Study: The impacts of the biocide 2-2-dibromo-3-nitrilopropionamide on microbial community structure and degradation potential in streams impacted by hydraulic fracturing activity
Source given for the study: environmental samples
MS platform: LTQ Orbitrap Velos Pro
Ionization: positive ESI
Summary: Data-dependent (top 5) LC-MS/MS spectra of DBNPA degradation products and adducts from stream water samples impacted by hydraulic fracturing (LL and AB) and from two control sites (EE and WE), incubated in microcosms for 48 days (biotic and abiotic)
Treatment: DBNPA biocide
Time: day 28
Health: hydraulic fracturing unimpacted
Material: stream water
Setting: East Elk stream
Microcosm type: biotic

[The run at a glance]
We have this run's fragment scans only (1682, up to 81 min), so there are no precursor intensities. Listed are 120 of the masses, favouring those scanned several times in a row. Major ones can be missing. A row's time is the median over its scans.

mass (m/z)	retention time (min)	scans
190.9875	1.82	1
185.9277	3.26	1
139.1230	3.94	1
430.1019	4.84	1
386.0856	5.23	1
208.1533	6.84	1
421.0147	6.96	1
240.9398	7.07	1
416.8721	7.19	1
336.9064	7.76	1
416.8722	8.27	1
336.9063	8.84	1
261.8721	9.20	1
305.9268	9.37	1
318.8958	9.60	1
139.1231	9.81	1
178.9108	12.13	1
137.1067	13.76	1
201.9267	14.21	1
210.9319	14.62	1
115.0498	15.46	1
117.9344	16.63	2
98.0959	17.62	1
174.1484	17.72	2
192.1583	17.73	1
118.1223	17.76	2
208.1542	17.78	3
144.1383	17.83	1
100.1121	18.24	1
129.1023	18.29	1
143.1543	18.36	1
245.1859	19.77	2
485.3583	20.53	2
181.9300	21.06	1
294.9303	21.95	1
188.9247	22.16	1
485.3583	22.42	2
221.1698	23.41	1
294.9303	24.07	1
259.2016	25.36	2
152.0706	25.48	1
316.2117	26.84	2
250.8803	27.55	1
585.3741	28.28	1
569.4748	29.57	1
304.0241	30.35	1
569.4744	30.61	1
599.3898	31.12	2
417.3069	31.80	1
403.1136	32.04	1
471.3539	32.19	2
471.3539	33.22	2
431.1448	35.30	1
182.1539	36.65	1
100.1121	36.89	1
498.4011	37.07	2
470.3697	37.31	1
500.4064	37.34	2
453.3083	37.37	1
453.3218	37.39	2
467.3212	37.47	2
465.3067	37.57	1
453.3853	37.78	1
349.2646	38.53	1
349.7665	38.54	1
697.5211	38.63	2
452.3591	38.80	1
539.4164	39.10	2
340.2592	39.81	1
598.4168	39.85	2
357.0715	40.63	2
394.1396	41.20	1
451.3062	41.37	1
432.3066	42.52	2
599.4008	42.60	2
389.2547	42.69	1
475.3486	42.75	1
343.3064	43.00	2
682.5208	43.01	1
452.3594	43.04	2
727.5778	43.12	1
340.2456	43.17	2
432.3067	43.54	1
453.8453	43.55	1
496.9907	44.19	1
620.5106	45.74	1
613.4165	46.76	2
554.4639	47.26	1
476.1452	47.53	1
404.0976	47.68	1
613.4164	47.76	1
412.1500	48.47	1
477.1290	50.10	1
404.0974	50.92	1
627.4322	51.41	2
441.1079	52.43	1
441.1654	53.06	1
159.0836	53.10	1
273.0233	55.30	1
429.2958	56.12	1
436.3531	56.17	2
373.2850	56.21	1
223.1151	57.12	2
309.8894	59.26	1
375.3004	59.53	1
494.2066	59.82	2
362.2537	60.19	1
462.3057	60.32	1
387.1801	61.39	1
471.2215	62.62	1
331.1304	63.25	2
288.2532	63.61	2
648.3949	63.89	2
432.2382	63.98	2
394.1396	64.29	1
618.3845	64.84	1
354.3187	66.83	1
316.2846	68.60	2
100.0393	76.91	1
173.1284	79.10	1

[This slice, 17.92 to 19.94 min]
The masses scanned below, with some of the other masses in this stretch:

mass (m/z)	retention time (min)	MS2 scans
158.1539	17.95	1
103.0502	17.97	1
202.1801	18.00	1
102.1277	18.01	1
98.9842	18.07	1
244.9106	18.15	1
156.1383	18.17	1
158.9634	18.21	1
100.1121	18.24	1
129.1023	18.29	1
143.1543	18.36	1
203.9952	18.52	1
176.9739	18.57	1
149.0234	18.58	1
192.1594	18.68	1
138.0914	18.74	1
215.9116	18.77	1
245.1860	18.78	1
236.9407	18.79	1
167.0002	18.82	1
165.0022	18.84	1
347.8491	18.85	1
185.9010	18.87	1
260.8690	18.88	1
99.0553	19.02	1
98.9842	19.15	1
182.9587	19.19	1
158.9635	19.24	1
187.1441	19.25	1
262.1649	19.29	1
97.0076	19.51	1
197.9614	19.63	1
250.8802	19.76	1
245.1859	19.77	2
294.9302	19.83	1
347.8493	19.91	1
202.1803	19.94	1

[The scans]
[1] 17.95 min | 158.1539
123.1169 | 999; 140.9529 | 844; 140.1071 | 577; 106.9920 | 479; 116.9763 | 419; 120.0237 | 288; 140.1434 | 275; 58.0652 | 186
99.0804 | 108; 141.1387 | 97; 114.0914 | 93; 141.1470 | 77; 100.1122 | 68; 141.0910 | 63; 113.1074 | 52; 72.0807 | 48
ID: C9H20NO+; most likely C9H19NO as [M+H]+. No structure assigned. Much of the strong signal is not assigned to this ion.

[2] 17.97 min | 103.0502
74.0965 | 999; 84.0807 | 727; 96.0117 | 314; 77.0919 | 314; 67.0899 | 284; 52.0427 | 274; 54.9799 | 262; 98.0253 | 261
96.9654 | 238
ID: C3H7N2O2+; most likely C3H6N2O2 as [M+H]+. No structure assigned. Much of the strong signal is not assigned to this ion.

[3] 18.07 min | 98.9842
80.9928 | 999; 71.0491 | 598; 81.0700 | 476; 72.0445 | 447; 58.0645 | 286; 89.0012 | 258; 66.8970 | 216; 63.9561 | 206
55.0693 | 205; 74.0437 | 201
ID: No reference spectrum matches. Formula: undetermined.

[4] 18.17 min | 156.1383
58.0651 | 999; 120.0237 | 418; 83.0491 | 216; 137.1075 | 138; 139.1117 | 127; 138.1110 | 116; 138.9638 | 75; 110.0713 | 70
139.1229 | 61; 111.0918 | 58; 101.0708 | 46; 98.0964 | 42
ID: C9H18NO+; most likely C9H17NO as [M+H]+. No structure assigned. Likely class: Piperidines.
Peaks:
- 139.1117 = C9H15O+ (loss of NH3)
- 98.0964 = C6H12N+ (loss of C3H6O)
- 83.0491 = C5H7O+ (loss of C4H11N)
- 58.0651 = C3H8N+ (loss of C6H10O)
Candidates for C9H17NO [M+H]+, with the chance of each:
- Triacetonamine, CC1(C)CC(=O)CC(C)(C)N1 21%
- 3-amino-3,5,5-trimethylcyclohexan-1-one, CC1(C)CC(=O)CC(C)(N)C1 6%
- 6-amino-2,6-dimethylhept-2-en-4-one, CC(C)=CC(=O)CC(C)(C)N 3%
- something else 70%

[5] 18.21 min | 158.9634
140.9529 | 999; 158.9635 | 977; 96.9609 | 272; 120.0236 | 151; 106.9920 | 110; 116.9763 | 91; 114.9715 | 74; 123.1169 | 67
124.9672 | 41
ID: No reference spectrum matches. Formula: undetermined. Losses from the precursor: H2O to 140.9529.

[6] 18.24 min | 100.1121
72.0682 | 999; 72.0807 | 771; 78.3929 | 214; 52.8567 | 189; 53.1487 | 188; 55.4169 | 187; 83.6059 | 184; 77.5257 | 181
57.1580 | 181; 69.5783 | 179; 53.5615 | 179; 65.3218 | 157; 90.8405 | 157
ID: C6H14N+; most likely C6H13N as [M+H]+. No structure assigned. Much of the strong signal is not assigned to this ion.

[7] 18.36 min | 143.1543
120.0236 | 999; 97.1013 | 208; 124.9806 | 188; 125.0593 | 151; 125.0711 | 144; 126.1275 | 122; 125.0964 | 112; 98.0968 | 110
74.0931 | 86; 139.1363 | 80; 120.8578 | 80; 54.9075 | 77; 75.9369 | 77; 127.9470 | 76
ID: C8H19N2+; most likely C8H18N2 as [M+H]+. No structure assigned. Much of the strong signal is not assigned to this ion.

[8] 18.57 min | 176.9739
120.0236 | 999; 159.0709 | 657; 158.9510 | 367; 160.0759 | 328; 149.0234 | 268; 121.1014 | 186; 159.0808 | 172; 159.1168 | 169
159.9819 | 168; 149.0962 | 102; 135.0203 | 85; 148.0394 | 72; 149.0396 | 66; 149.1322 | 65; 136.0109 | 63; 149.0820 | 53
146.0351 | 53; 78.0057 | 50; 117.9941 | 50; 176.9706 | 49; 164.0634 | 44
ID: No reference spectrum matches. Formula: undetermined.

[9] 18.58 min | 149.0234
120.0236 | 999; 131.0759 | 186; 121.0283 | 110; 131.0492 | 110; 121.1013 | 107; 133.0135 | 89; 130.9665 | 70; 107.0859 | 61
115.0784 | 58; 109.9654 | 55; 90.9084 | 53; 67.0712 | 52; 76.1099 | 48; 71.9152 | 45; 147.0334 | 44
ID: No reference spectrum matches. Formula: undetermined.

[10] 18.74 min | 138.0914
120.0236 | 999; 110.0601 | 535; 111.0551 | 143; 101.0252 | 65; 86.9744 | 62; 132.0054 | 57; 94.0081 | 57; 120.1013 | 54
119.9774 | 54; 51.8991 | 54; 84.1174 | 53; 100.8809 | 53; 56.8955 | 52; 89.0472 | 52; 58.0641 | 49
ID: Best ion formula, uncertain: C8H12NO+. Much of the strong signal is not assigned to this ion.

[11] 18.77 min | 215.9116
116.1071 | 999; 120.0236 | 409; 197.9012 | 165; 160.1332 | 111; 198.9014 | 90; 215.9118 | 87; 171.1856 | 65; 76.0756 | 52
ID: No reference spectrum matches. Formula: undetermined. Losses from the precursor: H2O to 197.9012.

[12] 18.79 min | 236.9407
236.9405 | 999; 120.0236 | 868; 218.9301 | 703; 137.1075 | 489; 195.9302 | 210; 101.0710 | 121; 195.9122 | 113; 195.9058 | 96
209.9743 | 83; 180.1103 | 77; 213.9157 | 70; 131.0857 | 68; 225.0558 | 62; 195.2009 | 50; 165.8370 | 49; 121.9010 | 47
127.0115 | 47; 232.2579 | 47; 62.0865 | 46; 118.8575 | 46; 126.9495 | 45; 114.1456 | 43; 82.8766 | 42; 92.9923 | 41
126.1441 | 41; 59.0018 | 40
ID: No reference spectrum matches. Formula: undetermined. Losses from the precursor: H2O to 218.9301.

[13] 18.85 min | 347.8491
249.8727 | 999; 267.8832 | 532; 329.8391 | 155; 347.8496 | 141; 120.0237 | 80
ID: Reads as inorganic or metal-containing ion.

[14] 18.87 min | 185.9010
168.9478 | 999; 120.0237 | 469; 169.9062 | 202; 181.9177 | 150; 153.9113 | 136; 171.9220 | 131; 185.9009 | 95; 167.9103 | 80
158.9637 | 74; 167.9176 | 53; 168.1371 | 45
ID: Reads as inorganic or metal-containing ion. This scan alone may not settle the call.

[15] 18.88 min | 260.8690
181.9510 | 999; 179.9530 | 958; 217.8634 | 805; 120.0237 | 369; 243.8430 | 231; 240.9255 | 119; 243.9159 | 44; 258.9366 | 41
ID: Reads as inorganic or metal-containing ion.

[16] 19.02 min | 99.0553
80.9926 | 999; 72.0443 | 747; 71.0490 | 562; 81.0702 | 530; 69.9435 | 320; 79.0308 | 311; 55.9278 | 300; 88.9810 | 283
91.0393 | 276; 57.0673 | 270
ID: Best ion formula, uncertain: C4H7N2O+. This spectrum alone may not be enough to confirm it. Much of the strong signal is not assigned to this ion.

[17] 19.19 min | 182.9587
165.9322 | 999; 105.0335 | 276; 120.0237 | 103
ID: Reads as inorganic or metal-containing ion.

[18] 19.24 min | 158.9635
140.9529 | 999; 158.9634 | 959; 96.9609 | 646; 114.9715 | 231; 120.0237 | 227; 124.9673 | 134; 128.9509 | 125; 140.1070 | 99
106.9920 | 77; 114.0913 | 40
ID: Reads as salt cluster ion.

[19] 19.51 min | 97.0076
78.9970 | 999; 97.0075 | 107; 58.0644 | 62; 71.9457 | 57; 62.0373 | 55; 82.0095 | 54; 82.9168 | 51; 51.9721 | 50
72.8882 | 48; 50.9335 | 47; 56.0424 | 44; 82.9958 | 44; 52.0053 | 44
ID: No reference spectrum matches. Formula: undetermined. Losses from the precursor: H2O to 78.9970.

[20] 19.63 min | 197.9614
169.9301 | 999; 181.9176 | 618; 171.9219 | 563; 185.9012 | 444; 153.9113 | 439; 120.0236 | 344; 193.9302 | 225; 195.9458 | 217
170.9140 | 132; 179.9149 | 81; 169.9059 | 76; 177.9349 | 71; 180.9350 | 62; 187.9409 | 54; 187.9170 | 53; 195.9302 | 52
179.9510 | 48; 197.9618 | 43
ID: Reads as inorganic or metal-containing ion.

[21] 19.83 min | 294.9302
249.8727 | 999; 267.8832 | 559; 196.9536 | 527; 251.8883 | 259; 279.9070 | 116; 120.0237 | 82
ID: Reads as inorganic or metal-containing ion.

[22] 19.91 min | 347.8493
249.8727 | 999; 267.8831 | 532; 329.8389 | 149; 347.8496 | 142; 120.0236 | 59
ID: Reads as inorganic or metal-containing ion.

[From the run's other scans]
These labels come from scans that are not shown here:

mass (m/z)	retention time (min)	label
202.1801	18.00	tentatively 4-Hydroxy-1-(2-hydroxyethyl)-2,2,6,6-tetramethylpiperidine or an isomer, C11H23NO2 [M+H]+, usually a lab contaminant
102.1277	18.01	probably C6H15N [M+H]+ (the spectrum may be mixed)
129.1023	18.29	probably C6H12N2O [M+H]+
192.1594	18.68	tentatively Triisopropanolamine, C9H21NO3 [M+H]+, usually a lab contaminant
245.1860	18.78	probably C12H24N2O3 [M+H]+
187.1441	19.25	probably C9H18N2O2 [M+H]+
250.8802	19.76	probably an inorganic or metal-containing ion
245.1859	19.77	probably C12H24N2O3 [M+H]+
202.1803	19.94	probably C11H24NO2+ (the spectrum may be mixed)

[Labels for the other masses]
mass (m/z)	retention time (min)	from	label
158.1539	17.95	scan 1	probably C9H19NO [M+H]+ (the spectrum may be mixed)
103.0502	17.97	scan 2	probably C3H6N2O2 [M+H]+ (the spectrum may be mixed)
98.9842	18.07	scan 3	no label
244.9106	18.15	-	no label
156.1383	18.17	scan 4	probably C9H17NO [M+H]+
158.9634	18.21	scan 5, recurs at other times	no label (perhaps background, or a peak's tail)
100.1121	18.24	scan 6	probably C6H13N [M+H]+ (the spectrum may be mixed)
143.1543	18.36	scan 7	probably C8H18N2 [M+H]+ (the spectrum may be mixed)
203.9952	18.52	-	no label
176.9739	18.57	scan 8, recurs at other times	no label (perhaps background, or a peak's tail)
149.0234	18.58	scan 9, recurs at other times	no label (perhaps background, or a peak's tail)
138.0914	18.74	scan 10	tentatively C8H12NO+ (the spectrum may be mixed)
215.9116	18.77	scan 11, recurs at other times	no label (perhaps background, or a peak's tail)
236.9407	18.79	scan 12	no label
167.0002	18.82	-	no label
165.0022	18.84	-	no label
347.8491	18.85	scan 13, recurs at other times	probably an inorganic or metal-containing ion (perhaps background, or a peak's tail)
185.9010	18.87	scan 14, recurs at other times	probably an inorganic or metal-containing ion (perhaps background, or a peak's tail)
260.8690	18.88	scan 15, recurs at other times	probably an inorganic or metal-containing ion (perhaps background, or a peak's tail)
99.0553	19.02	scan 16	tentatively C4H7N2O+ (the spectrum may be mixed)
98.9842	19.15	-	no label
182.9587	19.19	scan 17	probably an inorganic or metal-containing ion
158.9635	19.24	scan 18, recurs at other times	probably a salt cluster ion (perhaps background, or a peak's tail)
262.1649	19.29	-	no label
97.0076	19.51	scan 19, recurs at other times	no label (perhaps background, or a peak's tail)
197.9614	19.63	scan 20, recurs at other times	probably an inorganic or metal-containing ion (perhaps background, or a peak's tail)
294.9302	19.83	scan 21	probably an inorganic or metal-containing ion
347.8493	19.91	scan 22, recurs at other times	probably an inorganic or metal-containing ion (perhaps background, or a peak's tail)